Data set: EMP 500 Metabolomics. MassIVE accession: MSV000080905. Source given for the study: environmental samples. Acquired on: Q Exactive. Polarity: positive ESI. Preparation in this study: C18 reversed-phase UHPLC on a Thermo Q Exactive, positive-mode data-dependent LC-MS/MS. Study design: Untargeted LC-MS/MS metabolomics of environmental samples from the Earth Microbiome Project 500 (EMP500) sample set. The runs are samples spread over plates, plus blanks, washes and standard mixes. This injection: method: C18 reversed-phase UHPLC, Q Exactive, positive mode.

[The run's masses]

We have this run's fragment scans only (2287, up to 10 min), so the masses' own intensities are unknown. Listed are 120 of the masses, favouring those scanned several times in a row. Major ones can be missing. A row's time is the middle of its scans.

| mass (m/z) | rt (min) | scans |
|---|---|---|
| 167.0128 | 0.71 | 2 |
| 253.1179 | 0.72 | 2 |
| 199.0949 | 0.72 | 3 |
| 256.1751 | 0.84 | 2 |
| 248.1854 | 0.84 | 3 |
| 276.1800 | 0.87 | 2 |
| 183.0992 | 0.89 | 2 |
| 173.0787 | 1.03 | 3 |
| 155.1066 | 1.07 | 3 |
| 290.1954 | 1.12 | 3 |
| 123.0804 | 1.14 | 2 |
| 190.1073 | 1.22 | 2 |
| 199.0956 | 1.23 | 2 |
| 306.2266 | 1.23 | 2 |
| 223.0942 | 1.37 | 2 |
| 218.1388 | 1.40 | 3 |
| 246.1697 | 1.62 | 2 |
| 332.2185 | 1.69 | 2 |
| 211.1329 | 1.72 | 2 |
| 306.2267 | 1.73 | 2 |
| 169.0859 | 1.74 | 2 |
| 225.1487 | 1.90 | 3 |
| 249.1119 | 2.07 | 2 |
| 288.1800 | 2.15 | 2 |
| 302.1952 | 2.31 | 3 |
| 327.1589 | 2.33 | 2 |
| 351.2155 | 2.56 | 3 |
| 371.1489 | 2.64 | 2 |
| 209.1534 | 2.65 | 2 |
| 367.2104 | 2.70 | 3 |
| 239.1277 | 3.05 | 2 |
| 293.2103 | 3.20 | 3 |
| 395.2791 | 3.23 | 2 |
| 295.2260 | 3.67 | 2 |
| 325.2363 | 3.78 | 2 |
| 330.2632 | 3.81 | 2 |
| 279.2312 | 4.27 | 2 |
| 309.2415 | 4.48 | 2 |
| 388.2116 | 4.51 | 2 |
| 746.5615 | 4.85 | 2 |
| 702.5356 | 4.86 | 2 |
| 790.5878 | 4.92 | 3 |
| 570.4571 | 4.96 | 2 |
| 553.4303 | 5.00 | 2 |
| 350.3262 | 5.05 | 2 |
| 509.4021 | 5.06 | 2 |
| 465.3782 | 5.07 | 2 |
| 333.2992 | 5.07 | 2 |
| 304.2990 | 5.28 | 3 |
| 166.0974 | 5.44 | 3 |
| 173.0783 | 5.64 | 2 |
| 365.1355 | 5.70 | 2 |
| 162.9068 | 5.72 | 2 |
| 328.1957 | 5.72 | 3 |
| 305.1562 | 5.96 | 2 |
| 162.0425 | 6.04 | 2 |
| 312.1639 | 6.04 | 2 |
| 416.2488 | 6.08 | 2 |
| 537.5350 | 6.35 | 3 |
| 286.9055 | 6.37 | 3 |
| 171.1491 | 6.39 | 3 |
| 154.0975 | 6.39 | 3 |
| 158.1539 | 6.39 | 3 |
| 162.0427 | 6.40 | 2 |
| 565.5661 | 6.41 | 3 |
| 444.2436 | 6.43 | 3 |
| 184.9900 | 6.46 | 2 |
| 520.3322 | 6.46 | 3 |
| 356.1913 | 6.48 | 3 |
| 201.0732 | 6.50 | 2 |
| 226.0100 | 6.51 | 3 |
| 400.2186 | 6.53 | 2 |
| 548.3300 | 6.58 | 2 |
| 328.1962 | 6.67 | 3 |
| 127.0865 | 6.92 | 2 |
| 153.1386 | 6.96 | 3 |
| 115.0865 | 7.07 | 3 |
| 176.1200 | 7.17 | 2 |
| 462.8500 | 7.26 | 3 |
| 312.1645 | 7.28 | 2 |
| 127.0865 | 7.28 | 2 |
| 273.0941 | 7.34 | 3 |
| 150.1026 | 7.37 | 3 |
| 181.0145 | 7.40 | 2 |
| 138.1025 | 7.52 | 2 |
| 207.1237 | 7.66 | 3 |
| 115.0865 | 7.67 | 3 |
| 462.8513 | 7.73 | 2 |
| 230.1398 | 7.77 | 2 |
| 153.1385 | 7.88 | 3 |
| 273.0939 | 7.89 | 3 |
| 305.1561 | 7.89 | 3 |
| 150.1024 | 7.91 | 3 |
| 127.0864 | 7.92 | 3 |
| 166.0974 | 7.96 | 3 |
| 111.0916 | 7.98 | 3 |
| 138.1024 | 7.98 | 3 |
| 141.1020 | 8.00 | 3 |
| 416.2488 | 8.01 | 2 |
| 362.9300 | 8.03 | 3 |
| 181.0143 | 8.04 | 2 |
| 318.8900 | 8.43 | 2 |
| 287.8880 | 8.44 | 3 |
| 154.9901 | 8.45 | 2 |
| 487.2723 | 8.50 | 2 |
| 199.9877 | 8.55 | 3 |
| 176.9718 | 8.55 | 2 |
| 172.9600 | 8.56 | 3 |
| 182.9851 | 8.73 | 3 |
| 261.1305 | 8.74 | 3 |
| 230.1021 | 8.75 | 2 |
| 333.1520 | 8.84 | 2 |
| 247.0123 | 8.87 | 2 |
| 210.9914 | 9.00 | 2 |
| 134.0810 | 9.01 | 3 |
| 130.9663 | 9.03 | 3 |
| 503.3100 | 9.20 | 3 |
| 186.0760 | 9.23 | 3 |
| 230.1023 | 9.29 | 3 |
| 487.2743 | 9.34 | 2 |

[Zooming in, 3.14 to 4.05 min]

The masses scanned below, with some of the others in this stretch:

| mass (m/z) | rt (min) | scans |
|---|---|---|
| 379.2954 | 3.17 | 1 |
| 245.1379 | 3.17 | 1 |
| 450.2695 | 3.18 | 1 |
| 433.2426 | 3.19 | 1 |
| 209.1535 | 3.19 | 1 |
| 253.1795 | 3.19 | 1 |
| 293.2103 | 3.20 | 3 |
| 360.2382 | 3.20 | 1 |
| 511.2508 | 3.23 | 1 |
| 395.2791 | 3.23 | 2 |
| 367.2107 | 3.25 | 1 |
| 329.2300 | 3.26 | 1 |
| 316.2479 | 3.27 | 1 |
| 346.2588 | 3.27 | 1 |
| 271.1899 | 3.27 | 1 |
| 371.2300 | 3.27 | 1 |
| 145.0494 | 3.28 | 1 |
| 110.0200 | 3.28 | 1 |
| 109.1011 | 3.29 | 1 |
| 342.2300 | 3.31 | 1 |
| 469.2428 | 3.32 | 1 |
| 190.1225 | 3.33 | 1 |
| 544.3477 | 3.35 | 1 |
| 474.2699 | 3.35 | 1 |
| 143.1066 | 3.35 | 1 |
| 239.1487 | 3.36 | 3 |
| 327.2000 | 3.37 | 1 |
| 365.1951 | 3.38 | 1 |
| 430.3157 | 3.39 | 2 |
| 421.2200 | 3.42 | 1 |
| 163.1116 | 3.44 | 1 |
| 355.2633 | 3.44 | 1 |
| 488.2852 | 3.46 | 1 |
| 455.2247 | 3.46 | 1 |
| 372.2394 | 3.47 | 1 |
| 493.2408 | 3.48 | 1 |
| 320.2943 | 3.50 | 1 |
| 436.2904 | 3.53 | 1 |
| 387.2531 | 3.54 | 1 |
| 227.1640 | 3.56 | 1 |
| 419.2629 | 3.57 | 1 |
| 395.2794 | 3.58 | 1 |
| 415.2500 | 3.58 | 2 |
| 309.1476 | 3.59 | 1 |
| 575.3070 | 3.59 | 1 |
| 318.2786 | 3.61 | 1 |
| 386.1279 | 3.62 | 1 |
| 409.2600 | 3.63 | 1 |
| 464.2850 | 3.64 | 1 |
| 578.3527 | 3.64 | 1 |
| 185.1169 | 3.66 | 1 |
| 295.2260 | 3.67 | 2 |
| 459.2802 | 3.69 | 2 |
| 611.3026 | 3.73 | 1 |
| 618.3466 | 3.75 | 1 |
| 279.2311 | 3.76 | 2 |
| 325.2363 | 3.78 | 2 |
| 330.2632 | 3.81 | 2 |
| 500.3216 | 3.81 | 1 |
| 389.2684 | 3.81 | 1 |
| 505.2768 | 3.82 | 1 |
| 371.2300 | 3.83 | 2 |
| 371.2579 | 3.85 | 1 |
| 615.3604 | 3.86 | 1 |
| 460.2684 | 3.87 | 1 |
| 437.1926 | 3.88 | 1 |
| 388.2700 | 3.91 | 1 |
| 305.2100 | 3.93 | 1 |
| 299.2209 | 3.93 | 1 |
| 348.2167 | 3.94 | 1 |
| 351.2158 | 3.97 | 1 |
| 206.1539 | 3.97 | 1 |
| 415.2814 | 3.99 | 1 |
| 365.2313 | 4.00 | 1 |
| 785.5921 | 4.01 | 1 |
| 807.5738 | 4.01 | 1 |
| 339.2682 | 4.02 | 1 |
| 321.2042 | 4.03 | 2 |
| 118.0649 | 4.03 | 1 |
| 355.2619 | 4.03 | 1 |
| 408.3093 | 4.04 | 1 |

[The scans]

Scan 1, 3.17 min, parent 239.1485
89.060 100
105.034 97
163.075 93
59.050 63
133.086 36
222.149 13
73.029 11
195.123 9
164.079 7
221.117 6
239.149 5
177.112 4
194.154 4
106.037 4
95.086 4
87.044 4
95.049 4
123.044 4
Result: Tentatively pentaethylene glycol, OCCOCCOCCOCCOCCO (C10H22O6, [M+H]+). Estimated probability 0.63. Class: Organooxygen compounds.
Peaks:
m/z 59.050 C3H7O+ loss of C7H16O5
m/z 73.029 C3H5O2+
m/z 87.044 C4H7O2+
m/z 89.060 C4H9O2+ loss of C6H14O4
m/z 95.086 C7H11+
m/z 105.034 C7H5O+
m/z 133.086 C6H13O3+ loss of C4H10O3
m/z 177.112 C8H17O4+ loss of C2H6O2
m/z 195.123 C8H19O5+ loss of C2H4O
m/z 239.149 precursor
Structure candidates for C10H22O6 [M+H]+, most likely first:
0.63 pentaethylene glycol, OCCOCCOCCOCCOCCO
0.37 something else

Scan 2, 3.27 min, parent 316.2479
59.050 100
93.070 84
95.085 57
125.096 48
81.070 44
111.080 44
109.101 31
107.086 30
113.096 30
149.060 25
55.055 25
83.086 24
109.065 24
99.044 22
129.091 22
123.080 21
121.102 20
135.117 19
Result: Likely formula C17H30O4 ([M+NH4]+, ion C17H34NO4+). Estimated probability 0.82.
Peaks:
m/z 55.055 C4H7+
m/z 59.050 C3H7O+
m/z 81.070 C6H9+
m/z 83.086 C6H11+
m/z 93.070 C7H9+
m/z 95.085 C7H11+
m/z 99.044 C5H7O2+
m/z 107.086 C8H11+
m/z 109.065 C7H9O+
m/z 109.101 C8H13+
m/z 111.080 C7H11O+
m/z 113.096 C7H13O+
m/z 121.102 C9H13+
m/z 123.080 C8H11O+
m/z 125.096 C8H13O+ loss of C9H21NO3
m/z 129.091 C7H13O2+ loss of C10H21NO2
m/z 135.117 C10H15+
m/z 149.060 C9H9O2+

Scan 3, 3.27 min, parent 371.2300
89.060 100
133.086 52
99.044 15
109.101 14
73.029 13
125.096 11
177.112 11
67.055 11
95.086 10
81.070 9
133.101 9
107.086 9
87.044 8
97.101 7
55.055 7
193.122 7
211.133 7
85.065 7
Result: Low-mass fragments fit 133.101 C10H13+, 109.101 C8H13+, 107.086 C8H11+, 97.101 C7H13+, 95.086 C7H11+, 89.060 C4H9O2+, 87.044 C4H7O2+, 81.070 C6H9+, 73.029 C3H5O2+, 67.055 C5H7+, 55.055 C4H7+. Possible markers: 89.060 (polyethylene glycol unit).

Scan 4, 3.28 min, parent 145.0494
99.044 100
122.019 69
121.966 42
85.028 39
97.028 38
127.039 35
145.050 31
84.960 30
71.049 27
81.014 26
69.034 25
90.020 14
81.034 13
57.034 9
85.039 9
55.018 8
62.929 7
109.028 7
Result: Ion formula probably C6H9O4+. Estimated probability 0.81.
Peaks:
m/z 55.018 C3H3O+ loss of C3H6O3
m/z 57.034 C3H5O+ loss of C3H4O3
m/z 69.034 C4H5O+ loss of C2H4O3
m/z 71.049 C4H7O+ loss of C2H2O3
m/z 81.034 C5H5O+ loss of CH2O2 + H2O
m/z 85.028 C4H5O2+ loss of C2H4O2
m/z 97.028 C5H5O2+ loss of CH4O2
m/z 99.044 C5H7O2+ loss of CH2O2
m/z 109.028 C6H5O2+ loss of 2 H2O
m/z 127.039 C6H7O3+ loss of H2O
m/z 145.050 precursor

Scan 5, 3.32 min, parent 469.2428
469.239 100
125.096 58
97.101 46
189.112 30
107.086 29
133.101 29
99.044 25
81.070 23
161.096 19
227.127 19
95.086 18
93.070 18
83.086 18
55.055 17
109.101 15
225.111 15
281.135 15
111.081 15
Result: Likely formula C22H38O9 ([M+Na]+, ion C22H38NaO9+). This scan alone may not settle the call. Estimated probability 0.83.
Peaks:
m/z 55.055 C4H7+
m/z 81.070 C6H9+
m/z 83.086 C6H11+
m/z 93.070 C7H9+
m/z 95.086 C7H11+
m/z 97.101 C7H13+
m/z 99.044 C5H7O2+
m/z 107.086 C8H11+
m/z 109.101 C8H13+
m/z 111.081 C7H11O+
m/z 125.096 C8H13O+
m/z 133.101 C10H13+
m/z 161.096 C11H13O+
m/z 189.112 C9H17O4+
m/z 227.127 C12H19O4+
m/z 281.135 C13H22NaO5+ loss of C9H16O4
m/z 469.239 precursor

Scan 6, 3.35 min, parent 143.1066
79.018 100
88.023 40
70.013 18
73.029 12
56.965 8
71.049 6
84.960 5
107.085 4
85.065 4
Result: Likely formula C8H14O2 ([M+H]+, ion C8H15O2+). Some main peaks are unassigned, so the spectrum may be mixed.

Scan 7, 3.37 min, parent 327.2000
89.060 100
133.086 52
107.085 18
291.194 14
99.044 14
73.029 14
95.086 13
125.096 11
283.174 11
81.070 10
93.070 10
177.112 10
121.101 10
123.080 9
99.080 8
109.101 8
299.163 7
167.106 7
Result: [M+H]+ of C14H30O8, probably heptaethylene glycol, OCCOCCOCCOCCOCCOCCOCCO. Estimated probability 0.80.
Peaks:
m/z 73.029 C3H5O2+
m/z 81.070 C6H9+
m/z 89.060 C4H9O2+ from *CCOCCO
m/z 93.070 C7H9+
m/z 95.086 C7H11+
m/z 99.044 C5H7O2+
m/z 99.080 C6H11O+
m/z 107.085 C8H11+
m/z 109.101 C8H13+
m/z 121.101 C9H13+
m/z 123.080 C8H11O+
m/z 125.096 C8H13O+
m/z 133.086 C6H13O3+ from *CCOCCOCCO
m/z 167.106 C10H15O2+
m/z 177.112 C8H17O4+ from *CCOCCOCCOCCO
m/z 283.174 C12H27O7+ loss of C2H4O
Structure candidates for C14H30O8 [M+H]+, most likely first:
0.80 heptaethylene glycol, OCCOCCOCCOCCOCCOCCOCCO
0.20 something else

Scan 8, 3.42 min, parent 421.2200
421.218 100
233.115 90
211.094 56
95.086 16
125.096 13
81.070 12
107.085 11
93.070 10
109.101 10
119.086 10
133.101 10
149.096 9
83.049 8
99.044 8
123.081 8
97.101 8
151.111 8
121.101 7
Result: Likely formula C21H34O7 ([M+Na]+, ion C21H34NaO7+). Estimated probability 0.92.
Peaks:
m/z 81.070 C6H9+
m/z 83.049 C5H7O+
m/z 93.070 C7H9+
m/z 95.086 C7H11+
m/z 97.101 C7H13+
m/z 99.044 C5H7O2+
m/z 107.085 C8H11+
m/z 109.101 C8H13+
m/z 119.086 C9H11+
m/z 121.101 C9H13+
m/z 123.081 C8H11O+
m/z 125.096 C8H13O+
m/z 133.101 C10H13+
m/z 149.096 C10H13O+
m/z 151.111 C10H15O+
m/z 211.094 C9H16NaO4+
m/z 233.115 C12H18NaO3+ loss of C9H16O4
m/z 421.218 precursor

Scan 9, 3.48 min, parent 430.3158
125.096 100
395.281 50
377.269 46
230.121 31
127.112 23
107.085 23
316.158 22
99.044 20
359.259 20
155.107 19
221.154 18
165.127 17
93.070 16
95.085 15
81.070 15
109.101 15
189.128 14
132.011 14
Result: Likely formula C23H40O6 ([M+NH4]+, ion C23H44NO6+). Estimated probability 0.77.
Peaks:
m/z 81.070 C6H9+
m/z 93.070 C7H9+
m/z 95.085 C7H11+
m/z 99.044 C5H7O2+
m/z 107.085 C8H11+
m/z 109.101 C8H13+
m/z 125.096 C8H13O+
m/z 127.112 C8H15O+
m/z 155.107 C9H15O2+
m/z 165.127 C11H17O+
m/z 189.128 C13H17O+
m/z 221.154 C14H21O2+
m/z 359.259 C23H35O3+
m/z 377.269 C23H37O4+ loss of 2 H2O + NH3
m/z 395.281 C23H39O5+ loss of H2O + NH3

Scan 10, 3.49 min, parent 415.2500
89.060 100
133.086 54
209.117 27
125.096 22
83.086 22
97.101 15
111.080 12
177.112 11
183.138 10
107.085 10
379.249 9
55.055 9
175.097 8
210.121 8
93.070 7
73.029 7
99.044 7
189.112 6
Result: Tentatively Nonaethylene glycol, OCCOCCOCCOCCOCCOCCOCCOCCOCCO or a related isomer (C18H38O10, [M+H]+). Estimated probability 0.69.
Peaks:
m/z 55.055 C4H7+
m/z 73.029 C3H5O2+
m/z 83.086 C6H11+
m/z 89.060 C4H9O2+
m/z 93.070 C7H9+
m/z 97.101 C7H13+
m/z 99.044 C5H7O2+
m/z 107.085 C8H11+
m/z 111.080 C7H11O+
m/z 125.096 C8H13O+
m/z 133.086 C6H13O3+
m/z 175.097 C8H15O4+
m/z 177.112 C8H17O4+
m/z 183.138 C11H19O2+
m/z 189.112 C9H17O4+
m/z 209.117 C12H17O3+
Structure candidates for C18H38O10 [M+H]+, most likely first:
0.46 Nonaethylene glycol, OCCOCCOCCOCCOCCOCCOCCOCCOCCO
0.54 something else

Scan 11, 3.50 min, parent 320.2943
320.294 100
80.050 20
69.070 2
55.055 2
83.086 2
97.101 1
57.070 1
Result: Likely formula C21H38NO ([M]+, ion C21H38NO+). Estimated probability 0.85. Class: Pyridines and derivatives.
Peaks:
m/z 55.055 C4H7+
m/z 69.070 C5H9+
m/z 80.050 C5H6N+
m/z 83.086 C6H11+
m/z 97.101 C7H13+
m/z 320.294 precursor
Structure candidates for C21H38NO [M]+, most likely first:
0.16 16-pyridin-1-ium-1-ylhexadecan-1-ol, OCCCCCCCCCCCCCCCC[n+]1ccccc1
0.84 something else

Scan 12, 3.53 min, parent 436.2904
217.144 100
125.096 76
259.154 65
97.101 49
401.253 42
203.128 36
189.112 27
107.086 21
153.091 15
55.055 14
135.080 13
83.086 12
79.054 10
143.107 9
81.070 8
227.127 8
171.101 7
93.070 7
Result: Likely formula C21H38O8 ([M+NH4]+, ion C21H42NO8+). Estimated probability 0.99.
Peaks:
m/z 55.055 C4H7+
m/z 79.054 C6H7+
m/z 81.070 C6H9+
m/z 83.086 C6H11+
m/z 93.070 C7H9+
m/z 97.101 C7H13+
m/z 107.086 C8H11+
m/z 125.096 C8H13O+
m/z 135.080 C9H11O+
m/z 143.107 C8H15O2+
m/z 153.091 C9H13O2+
m/z 171.101 C9H15O3+
m/z 189.112 C9H17O4+
m/z 203.128 C10H19O4+
m/z 217.144 C11H21O4+
m/z 227.127 C12H19O4+
m/z 259.154 C13H23O5+ loss of C8H19NO3
m/z 401.253 C21H37O7+ loss of H2O + NH3

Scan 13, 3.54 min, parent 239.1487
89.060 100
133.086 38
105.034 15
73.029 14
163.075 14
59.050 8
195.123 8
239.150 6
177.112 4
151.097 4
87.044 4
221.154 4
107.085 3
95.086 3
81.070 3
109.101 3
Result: [M+H]+ of C10H22O6; probably pentaethylene glycol, OCCOCCOCCOCCOCCO or a near isomer. Estimated probability 0.72. Class: Organooxygen compounds.
Peaks:
m/z 59.050 C3H7O+ loss of C7H16O5
m/z 73.029 C3H5O2+
m/z 89.060 C4H9O2+ loss of C6H14O4
m/z 105.034 C7H5O+
m/z 133.086 C6H13O3+ loss of C4H10O3
m/z 195.123 C8H19O5+ loss of C2H4O
m/z 239.150 precursor
Structure candidates for C10H22O6 [M+H]+, most likely first:
0.32 pentaethylene glycol, OCCOCCOCCOCCOCCO
0.68 something else

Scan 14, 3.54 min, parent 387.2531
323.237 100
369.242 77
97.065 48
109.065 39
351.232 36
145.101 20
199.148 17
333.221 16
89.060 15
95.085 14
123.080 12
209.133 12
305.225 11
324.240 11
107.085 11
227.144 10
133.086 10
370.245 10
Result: Ion formula C24H35O4+; adduct and structure open. Estimated probability 1.00. Class: Steroids and steroid derivatives.
Peaks:
m/z 95.085 C7H11+
m/z 97.065 C6H9O+
m/z 107.085 C8H11+
m/z 109.065 C7H9O+
m/z 123.080 C8H11O+
m/z 145.101 C11H13+
m/z 199.148 C15H19+ loss of C9H16O4
m/z 209.133 C16H17+ loss of C8H18O4
m/z 227.144 C16H19O+ loss of C8H16O3
m/z 305.225 C23H29+
m/z 323.237 C23H31O+ loss of CH2O2 + H2O
m/z 333.221 C24H29O+ loss of 3 H2O
m/z 351.232 C24H31O2+ loss of 2 H2O
m/z 369.242 C24H33O3+ loss of H2O

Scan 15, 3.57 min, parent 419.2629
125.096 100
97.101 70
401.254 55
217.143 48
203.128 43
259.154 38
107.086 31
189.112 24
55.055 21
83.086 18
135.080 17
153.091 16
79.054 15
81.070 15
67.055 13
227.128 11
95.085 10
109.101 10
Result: Comes out with scan 12, and together they fit one molecule, C21H38O8, as [M+NH4]+ there and [M+H]+ here. The ion is then C21H39O8+.
Peaks:
m/z 55.055 C4H7+
m/z 67.055 C5H7+
m/z 79.054 C6H7+
m/z 81.070 C6H9+
m/z 83.086 C6H11+
m/z 95.085 C7H11+
m/z 97.101 C7H13+
m/z 107.086 C8H11+
m/z 109.101 C8H13+
m/z 125.096 C8H13O+
m/z 135.080 C9H11O+
m/z 153.091 C9H13O2+
m/z 189.112 C9H17O4+
m/z 203.128 C10H19O4+
m/z 217.143 C11H21O4+
m/z 227.128 C12H19O4+ loss of C9H20O4
m/z 259.154 C13H23O5+ loss of C8H16O3
m/z 401.254 C21H37O7+ loss of H2O

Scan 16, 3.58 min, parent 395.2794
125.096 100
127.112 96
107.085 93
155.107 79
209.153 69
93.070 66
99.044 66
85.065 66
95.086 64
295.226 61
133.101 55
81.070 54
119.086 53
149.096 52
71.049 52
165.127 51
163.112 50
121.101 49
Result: Ion formula C23H39O5+; adduct and structure open. This scan alone may not settle the call. Estimated probability 0.91.
Peaks:
m/z 71.049 C4H7O+
m/z 81.070 C6H9+
m/z 85.065 C5H9O+
m/z 93.070 C7H9+
m/z 95.086 C7H11+
m/z 99.044 C5H7O2+
m/z 107.085 C8H11+
m/z 119.086 C9H11+
m/z 121.101 C9H13+
m/z 125.096 C8H13O+
m/z 127.112 C8H15O+
m/z 133.101 C10H13+
m/z 149.096 C10H13O+
m/z 155.107 C9H15O2+
m/z 163.112 C11H15O+
m/z 165.127 C11H17O+
m/z 209.153 C13H21O2+ loss of C10H18O3
m/z 295.226 C18H31O3+ loss of C5H8O2

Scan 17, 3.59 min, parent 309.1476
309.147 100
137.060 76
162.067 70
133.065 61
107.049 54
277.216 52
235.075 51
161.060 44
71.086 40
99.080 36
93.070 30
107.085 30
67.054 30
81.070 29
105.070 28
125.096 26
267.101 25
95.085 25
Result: Ion formula C20H21O3+; adduct and structure open. Estimated probability 0.98.
Peaks:
m/z 67.054 C5H7+
m/z 71.086 C5H11+
m/z 81.070 C6H9+
m/z 93.070 C7H9+
m/z 95.085 C7H11+
m/z 99.080 C6H11O+
m/z 105.070 C8H9+
m/z 107.049 C7H7O+
m/z 107.085 C8H11+
m/z 125.096 C8H13O+ loss of C12H8O2
m/z 133.065 C9H9O+ loss of C11H12O2
m/z 137.060 C8H9O2+ loss of C12H12O
m/z 161.060 C10H9O2+ loss of C10H12O
m/z 162.067 C10H10O2+•
m/z 235.075 C16H11O2+ loss of C4H10O
m/z 267.101 C17H15O3+ loss of C3H6
m/z 309.147 precursor

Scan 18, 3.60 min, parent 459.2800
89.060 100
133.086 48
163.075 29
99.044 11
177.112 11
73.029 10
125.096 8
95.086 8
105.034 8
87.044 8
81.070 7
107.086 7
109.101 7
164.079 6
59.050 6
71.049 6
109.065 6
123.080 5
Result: [M+H]+ of C20H42O11, probably decaethylene glycol, OCCOCCOCCOCCOCCOCCOCCOCCOCCOCCO. Estimated probability 0.82. Class: Organooxygen compounds.
Peaks:
m/z 59.050 C3H7O+
m/z 71.049 C4H7O+
m/z 73.029 C3H5O2+
m/z 81.070 C6H9+
m/z 87.044 C4H7O2+
m/z 89.060 C4H9O2+ from *CCOCCO
m/z 95.086 C7H11+
m/z 99.044 C5H7O2+
m/z 105.034 C7H5O+
m/z 107.086 C8H11+
m/z 109.065 C7H9O+
m/z 109.101 C8H13+
m/z 123.080 C8H11O+
m/z 125.096 C8H13O+
m/z 133.086 C6H13O3+ from *CCOCCOCCO
m/z 163.075 C10H11O2+
m/z 177.112 C8H17O4+ from *CCOCCOCCOCCO
Structure candidates for C20H42O11 [M+H]+, most likely first:
0.82 decaethylene glycol, OCCOCCOCCOCCOCCOCCOCCOCCOCCOCCO
0.18 something else

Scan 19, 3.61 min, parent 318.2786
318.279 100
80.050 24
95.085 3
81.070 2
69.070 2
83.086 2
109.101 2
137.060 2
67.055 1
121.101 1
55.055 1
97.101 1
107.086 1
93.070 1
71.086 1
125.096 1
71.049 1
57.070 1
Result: Ion formula C21H36NO+; adduct and structure open. Estimated probability 1.00.
Peaks:
m/z 55.055 C4H7+
m/z 67.055 C5H7+
m/z 69.070 C5H9+
m/z 71.049 C4H7O+
m/z 71.086 C5H11+
m/z 80.050 C5H6N+
m/z 81.070 C6H9+
m/z 83.086 C6H11+
m/z 93.070 C7H9+
m/z 95.085 C7H11+
m/z 97.101 C7H13+
m/z 107.086 C8H11+
m/z 109.101 C8H13+
m/z 121.101 C9H13+ loss of C12H23NO
m/z 125.096 C8H13O+ loss of C13H23N
m/z 318.279 precursor

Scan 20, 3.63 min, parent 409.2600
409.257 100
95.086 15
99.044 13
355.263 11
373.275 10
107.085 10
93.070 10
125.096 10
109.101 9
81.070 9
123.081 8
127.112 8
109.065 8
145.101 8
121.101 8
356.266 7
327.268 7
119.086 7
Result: Ion formula probably C23H37O6+. This scan alone may not settle the call. Estimated probability 0.74.
Peaks:
m/z 81.070 C6H9+
m/z 93.070 C7H9+
m/z 95.086 C7H11+
m/z 99.044 C5H7O2+
m/z 107.085 C8H11+
m/z 109.065 C7H9O+
m/z 109.101 C8H13+
m/z 119.086 C9H11+
m/z 121.101 C9H13+
m/z 123.081 C8H11O+
m/z 125.096 C8H13O+
m/z 127.112 C8H15O+
m/z 145.101 C11H13+
m/z 409.257 precursor

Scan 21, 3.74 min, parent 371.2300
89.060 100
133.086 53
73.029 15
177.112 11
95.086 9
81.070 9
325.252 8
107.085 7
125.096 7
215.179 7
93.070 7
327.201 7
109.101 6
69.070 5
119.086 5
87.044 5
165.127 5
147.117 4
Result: Low-mass fragments fit 109.101 C8H13+, 107.085 C8H11+, 95.086 C7H11+, 93.070 C7H9+, 89.060 C4H9O2+, 81.070 C6H9+, 73.029 C3H5O2+, 69.070 C5H9+. Possible markers: 89.060 (polyethylene glycol unit).

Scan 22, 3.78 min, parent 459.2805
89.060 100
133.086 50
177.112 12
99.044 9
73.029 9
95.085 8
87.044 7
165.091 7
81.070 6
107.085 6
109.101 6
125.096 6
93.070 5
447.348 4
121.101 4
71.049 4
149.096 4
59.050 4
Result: Tentatively decaethylene glycol, OCCOCCOCCOCCOCCOCCOCCOCCOCCOCCO (C20H42O11, [M+H]+). Estimated probability 0.62. Class: Organooxygen compounds.
Peaks:
m/z 71.049 C4H7O+
m/z 73.029 C3H5O2+
m/z 81.070 C6H9+
m/z 87.044 C4H7O2+
m/z 89.060 C4H9O2+
m/z 93.070 C7H9+
m/z 95.085 C7H11+
m/z 99.044 C5H7O2+
m/z 107.085 C8H11+
m/z 109.101 C8H13+
m/z 121.101 C9H13+
m/z 125.096 C8H13O+
m/z 133.086 C6H13O3+
m/z 149.096 C10H13O+
m/z 165.091 C10H13O2+
m/z 177.112 C8H17O4+
Structure candidates for C20H42O11 [M+H]+, most likely first:
0.62 decaethylene glycol, OCCOCCOCCOCCOCCOCCOCCOCCOCCOCCO
0.38 something else

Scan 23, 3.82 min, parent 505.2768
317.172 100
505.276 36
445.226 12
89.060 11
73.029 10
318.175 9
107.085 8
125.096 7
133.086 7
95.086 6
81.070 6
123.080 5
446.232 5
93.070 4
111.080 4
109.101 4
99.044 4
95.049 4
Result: Likely formula C26H42O8 ([M+Na]+, ion C26H42NaO8+). Estimated probability 0.92.
Peaks:
m/z 73.029 C3H5O2+
m/z 81.070 C6H9+
m/z 89.060 C4H9O2+
m/z 93.070 C7H9+
m/z 95.049 C6H7O+
m/z 95.086 C7H11+
m/z 99.044 C5H7O2+
m/z 107.085 C8H11+
m/z 109.101 C8H13+
m/z 111.080 C7H11O+
m/z 123.080 C8H11O+
m/z 125.096 C8H13O+
m/z 133.086 C6H13O3+
m/z 317.172 C17H26NaO4+ loss of C9H16O4
m/z 505.276 precursor

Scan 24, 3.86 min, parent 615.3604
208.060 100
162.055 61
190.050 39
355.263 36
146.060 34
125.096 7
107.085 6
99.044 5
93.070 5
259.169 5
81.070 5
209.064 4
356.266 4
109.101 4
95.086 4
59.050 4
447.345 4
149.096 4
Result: Ion formula probably C34H51N2O8+. Estimated probability 0.65. Class: Steroids and steroid derivatives.
Peaks:
m/z 81.070 C6H9+
m/z 93.070 C7H9+
m/z 99.044 C5H7O2+
m/z 107.085 C8H11+
m/z 125.096 C8H13O+
m/z 146.060 C9H8NO+
m/z 162.055 C9H8NO2+
m/z 190.050 C10H8NO3+
m/z 208.060 C10H10NO4+
m/z 259.169 C17H23O2+
m/z 355.263 C24H35O2+

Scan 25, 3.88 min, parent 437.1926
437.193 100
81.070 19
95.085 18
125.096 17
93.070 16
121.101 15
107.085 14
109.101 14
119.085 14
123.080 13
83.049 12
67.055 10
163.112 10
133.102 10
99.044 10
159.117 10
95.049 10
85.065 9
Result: Likely formula C21H34O7 ([M+K]+, ion C21H34KO7+). Estimated probability 0.79.
Peaks:
m/z 67.055 C5H7+
m/z 81.070 C6H9+
m/z 83.049 C5H7O+
m/z 85.065 C5H9O+
m/z 93.070 C7H9+
m/z 95.049 C6H7O+
m/z 95.085 C7H11+
m/z 99.044 C5H7O2+
m/z 107.085 C8H11+
m/z 109.101 C8H13+
m/z 119.085 C9H11+
m/z 121.101 C9H13+
m/z 123.080 C8H11O+
m/z 125.096 C8H13O+
m/z 133.102 C10H13+
m/z 159.117 C12H15+
m/z 163.112 C11H15O+
m/z 437.193 precursor

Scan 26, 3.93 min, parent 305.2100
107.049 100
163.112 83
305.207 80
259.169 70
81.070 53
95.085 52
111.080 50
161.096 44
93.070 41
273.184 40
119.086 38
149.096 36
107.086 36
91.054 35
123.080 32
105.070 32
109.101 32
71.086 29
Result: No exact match. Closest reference: FA 18:3;O2 ([M+H-H2O]+ 293.2111), shifted by +12.0000 (+C). Ion formula C19H29O3+. The scaffold is a hypothesis.
Peaks:
m/z 71.086 C5H11+
m/z 81.070 C6H9+
m/z 91.054 C7H7+
m/z 93.070 C7H9+
m/z 95.085 C7H11+
m/z 105.070 C8H9+
m/z 107.049 C7H7O+ loss of C12H22O2
m/z 107.086 C8H11+ loss of C11H18O3
m/z 109.101 C8H13+ loss of C11H16O3
m/z 111.080 C7H11O+ loss of C12H18O2
m/z 119.086 C9H11+ loss of C10H18O3
m/z 123.080 C8H11O+ loss of C11H18O2
m/z 149.096 C10H13O+ loss of C9H16O2
m/z 161.096 C11H13O+ loss of C8H16O2
m/z 163.112 C11H15O+ loss of C8H14O2

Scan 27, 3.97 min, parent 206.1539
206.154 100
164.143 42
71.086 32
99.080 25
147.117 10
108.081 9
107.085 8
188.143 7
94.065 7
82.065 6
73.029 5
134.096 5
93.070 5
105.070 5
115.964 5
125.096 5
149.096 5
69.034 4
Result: Ion formula C13H20NO+; adduct and structure open. Estimated probability 0.96.
Peaks:
m/z 69.034 C4H5O+ loss of C9H15N
m/z 71.086 C5H11+ loss of C8H9NO
m/z 82.065 C5H8N+ loss of C8H12O
m/z 93.070 C7H9+ loss of C6H11NO
m/z 94.065 C6H8N+ loss of C7H12O
m/z 99.080 C6H11O+ loss of C7H9N
m/z 105.070 C8H9+ loss of C5H11NO
m/z 107.085 C8H11+ loss of C5H9NO
m/z 108.081 C7H10N+ loss of C6H10O
m/z 125.096 C8H13O+ loss of C5H7N
m/z 134.096 C9H12N+ loss of C4H8O
m/z 147.117 C11H15+ loss of C2H5NO
m/z 149.096 C10H13O+ loss of C3H7N
m/z 164.143 C11H18N+ loss of C2H2O
m/z 188.143 C13H18N+ loss of H2O
m/z 206.154 precursor

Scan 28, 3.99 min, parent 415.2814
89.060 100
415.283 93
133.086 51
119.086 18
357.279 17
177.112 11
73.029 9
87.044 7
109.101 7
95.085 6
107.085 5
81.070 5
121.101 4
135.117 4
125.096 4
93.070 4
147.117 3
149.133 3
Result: Ion formula probably C24H40NaO4+. This scan alone may not settle the call. Estimated probability 0.83.
Peaks:
m/z 73.029 C3H5O2+
m/z 81.070 C6H9+
m/z 87.044 C4H7O2+
m/z 95.085 C7H11+
m/z 107.085 C8H11+
m/z 109.101 C8H13+
m/z 119.086 C9H11+
m/z 121.101 C9H13+
m/z 125.096 C8H13O+
m/z 135.117 C10H15+
m/z 357.279 C24H37O2+
m/z 415.283 precursor

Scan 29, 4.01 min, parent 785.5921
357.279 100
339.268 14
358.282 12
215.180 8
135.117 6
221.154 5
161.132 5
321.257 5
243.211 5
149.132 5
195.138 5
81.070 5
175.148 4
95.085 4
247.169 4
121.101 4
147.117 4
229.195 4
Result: Ion formula C48H81O8+; adduct and structure open. Estimated probability 1.00. Class: Steroids and steroid derivatives.
Peaks:
m/z 81.070 C6H9+
m/z 95.085 C7H11+
m/z 121.101 C9H13+
m/z 135.117 C10H15+
m/z 147.117 C11H15+
m/z 149.132 C11H17+
m/z 161.132 C12H17+
m/z 175.148 C13H19+
m/z 195.138 C12H19O2+
m/z 215.180 C16H23+
m/z 221.154 C14H21O2+
m/z 243.211 C18H27+
m/z 247.169 C16H23O2+
m/z 321.257 C24H33+
m/z 339.268 C24H35O+
m/z 357.279 C24H37O2+

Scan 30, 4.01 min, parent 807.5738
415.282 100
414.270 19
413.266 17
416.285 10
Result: Ion formula C48H80NaO8+; adduct and structure open. Estimated probability 1.00. Class: Steroids and steroid derivatives.
Peaks:
m/z 415.282 C24H40NaO4+

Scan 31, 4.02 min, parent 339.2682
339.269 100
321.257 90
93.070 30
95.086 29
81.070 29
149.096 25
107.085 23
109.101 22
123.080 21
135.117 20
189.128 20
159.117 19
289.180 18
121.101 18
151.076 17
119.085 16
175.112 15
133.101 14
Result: Ion formula probably C24H35O+. Estimated probability 0.59.
Peaks:
m/z 81.070 C6H9+
m/z 93.070 C7H9+
m/z 95.086 C7H11+
m/z 107.085 C8H11+
m/z 109.101 C8H13+
m/z 119.085 C9H11+
m/z 121.101 C9H13+
m/z 123.080 C8H11O+
m/z 133.101 C10H13+
m/z 135.117 C10H15+
m/z 149.096 C10H13O+ loss of C14H22
m/z 159.117 C12H15+ loss of C12H20O
m/z 175.112 C12H15O+ loss of C12H20
m/z 189.128 C13H17O+ loss of C11H18
m/z 321.257 C24H33+ loss of H2O
m/z 339.269 precursor

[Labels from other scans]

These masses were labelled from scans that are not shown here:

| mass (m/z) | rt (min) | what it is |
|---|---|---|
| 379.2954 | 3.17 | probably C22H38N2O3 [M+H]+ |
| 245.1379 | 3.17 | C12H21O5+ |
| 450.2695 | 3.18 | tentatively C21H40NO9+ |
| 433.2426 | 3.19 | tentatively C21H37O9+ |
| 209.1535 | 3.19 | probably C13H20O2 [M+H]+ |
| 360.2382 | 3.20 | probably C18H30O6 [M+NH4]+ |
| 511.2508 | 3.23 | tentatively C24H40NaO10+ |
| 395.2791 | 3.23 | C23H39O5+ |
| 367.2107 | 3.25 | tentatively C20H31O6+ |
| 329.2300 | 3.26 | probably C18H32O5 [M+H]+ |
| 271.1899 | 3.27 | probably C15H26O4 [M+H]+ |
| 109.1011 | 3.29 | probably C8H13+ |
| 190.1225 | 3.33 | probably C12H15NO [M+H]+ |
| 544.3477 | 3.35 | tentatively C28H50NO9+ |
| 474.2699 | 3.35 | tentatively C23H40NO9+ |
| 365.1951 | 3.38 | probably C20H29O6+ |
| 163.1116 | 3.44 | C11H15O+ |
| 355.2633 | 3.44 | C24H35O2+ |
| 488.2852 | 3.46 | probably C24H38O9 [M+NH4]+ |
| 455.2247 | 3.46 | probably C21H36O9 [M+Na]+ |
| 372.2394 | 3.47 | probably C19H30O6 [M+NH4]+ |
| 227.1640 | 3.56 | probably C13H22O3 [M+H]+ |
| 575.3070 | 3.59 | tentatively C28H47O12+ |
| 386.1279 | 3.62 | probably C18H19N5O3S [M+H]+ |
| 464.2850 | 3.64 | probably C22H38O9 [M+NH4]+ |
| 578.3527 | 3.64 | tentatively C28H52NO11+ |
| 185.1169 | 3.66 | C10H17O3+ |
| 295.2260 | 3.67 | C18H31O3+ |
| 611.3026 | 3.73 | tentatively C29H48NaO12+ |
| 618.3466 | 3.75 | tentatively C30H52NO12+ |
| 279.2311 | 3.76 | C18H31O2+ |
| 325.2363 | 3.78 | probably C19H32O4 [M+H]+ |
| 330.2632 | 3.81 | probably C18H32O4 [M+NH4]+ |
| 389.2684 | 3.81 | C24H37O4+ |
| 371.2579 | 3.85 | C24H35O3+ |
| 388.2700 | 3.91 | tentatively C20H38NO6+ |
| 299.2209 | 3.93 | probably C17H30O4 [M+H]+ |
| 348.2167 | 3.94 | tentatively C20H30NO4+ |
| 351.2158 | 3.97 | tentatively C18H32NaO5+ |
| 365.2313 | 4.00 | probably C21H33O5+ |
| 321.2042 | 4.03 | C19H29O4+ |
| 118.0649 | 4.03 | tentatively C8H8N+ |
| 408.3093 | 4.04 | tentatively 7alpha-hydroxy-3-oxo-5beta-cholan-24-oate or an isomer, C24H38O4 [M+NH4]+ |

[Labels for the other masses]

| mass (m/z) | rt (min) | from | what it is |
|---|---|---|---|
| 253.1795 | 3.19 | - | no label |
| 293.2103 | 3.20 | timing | probably [M+H-2H2O]+ of the molecule that gives 329.2300 (C18H32O5) |
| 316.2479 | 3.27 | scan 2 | probably C17H30O4 [M+NH4]+ |
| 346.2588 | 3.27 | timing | probably [M+NH4]+ of the molecule that gives 329.2300 (C18H32O5) |
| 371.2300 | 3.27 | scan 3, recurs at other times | no label (perhaps background, or a peak's tail) |
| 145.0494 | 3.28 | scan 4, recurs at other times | tentatively C6H9O4+ (perhaps background, or a peak's tail) |
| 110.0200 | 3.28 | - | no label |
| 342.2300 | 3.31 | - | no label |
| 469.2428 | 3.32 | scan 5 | probably C22H38O9 [M+Na]+ |
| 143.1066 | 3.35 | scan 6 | probably C8H14O2 [M+H]+ (the spectrum may be mixed) |
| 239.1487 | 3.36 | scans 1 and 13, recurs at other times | likely pentaethylene glycol or an isomer, C10H22O6 [M+H]+, usually a lab contaminant (perhaps background, or a peak's tail) |
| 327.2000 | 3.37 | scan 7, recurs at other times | likely heptaethylene glycol, C14H30O8 [M+H]+, usually a lab contaminant (perhaps background, or a peak's tail) |
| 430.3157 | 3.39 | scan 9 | probably C23H40O6 [M+NH4]+ |
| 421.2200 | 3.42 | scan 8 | probably C21H34O7 [M+Na]+ |
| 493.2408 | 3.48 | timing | probably [M+Na]+ of the molecule that gives 488.2852 (C24H38O9) |
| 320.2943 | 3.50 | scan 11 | probably C21H38NO [M]+ |
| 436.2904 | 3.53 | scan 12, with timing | probably [M+NH4]+ of the molecule that gives 419.2629 (C21H38O8) |
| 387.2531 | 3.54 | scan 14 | C24H35O4+ |
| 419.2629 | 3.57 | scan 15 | probably C21H38O8 [M+H]+ |
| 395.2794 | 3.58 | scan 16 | probably C23H39O5+ |
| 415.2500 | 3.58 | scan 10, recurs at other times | tentatively Nonaethylene glycol or an isomer, C18H38O10 [M+H]+, usually a lab contaminant (perhaps background, or a peak's tail) |
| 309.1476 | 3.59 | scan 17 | C20H21O3+ |
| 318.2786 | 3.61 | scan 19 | C21H36NO+ |
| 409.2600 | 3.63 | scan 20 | tentatively C23H37O6+ |
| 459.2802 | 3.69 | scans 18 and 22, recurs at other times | likely decaethylene glycol, C20H42O11 [M+H]+, usually a lab contaminant (perhaps background, or a peak's tail) |
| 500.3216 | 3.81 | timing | probably [M+NH4]+ of the molecule that gives 505.2768 (C26H42O8) |
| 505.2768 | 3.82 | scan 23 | probably C26H42O8 [M+Na]+ |
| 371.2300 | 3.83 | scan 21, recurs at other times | no label (perhaps background, or a peak's tail) |
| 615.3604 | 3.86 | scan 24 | tentatively C34H51N2O8+ |
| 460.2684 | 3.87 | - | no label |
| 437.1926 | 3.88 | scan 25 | probably C21H34O7 [M+K]+ |
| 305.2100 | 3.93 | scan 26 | C19H29O3+ |
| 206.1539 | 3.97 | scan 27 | C13H20NO+ |
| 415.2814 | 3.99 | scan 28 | tentatively C24H40NaO4+ |
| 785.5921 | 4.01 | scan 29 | C48H81O8+ |
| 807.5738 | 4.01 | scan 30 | C48H80NaO8+ |
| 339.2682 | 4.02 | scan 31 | tentatively C24H35O+ |
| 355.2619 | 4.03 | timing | probably [M+H-2H2O]+ of the molecule that gives 408.3093 (tentatively 7alpha-hydroxy-3-oxo-5beta-cholan-24-oate or an isomer) |

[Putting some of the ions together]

- At 3.26 min, 3 masses probably come from one molecule, C18H32O5: 329.2300 [M+H]+, 346.2588 [M+NH4]+ and 293.2103 [M+H-2H2O]+.
- At 3.46 min, 2 masses probably come from one molecule, C24H38O9: 488.2852 [M+NH4]+ and 493.2408 [M+Na]+.
- At 3.57 min, 2 masses probably come from one molecule, C21H38O8: 419.2629 [M+H]+ and 436.2904 [M+NH4]+.
- At 3.82 min, 2 masses probably come from one molecule, C26H42O8: 505.2768 [M+Na]+ and 500.3216 [M+NH4]+.
- At 4.04 min, 2 masses probably come from one molecule, tentatively 7alpha-hydroxy-3-oxo-5beta-cholan-24-oate or an isomer (C24H38O4): 408.3093 [M+NH4]+ and 355.2619 [M+H-2H2O]+.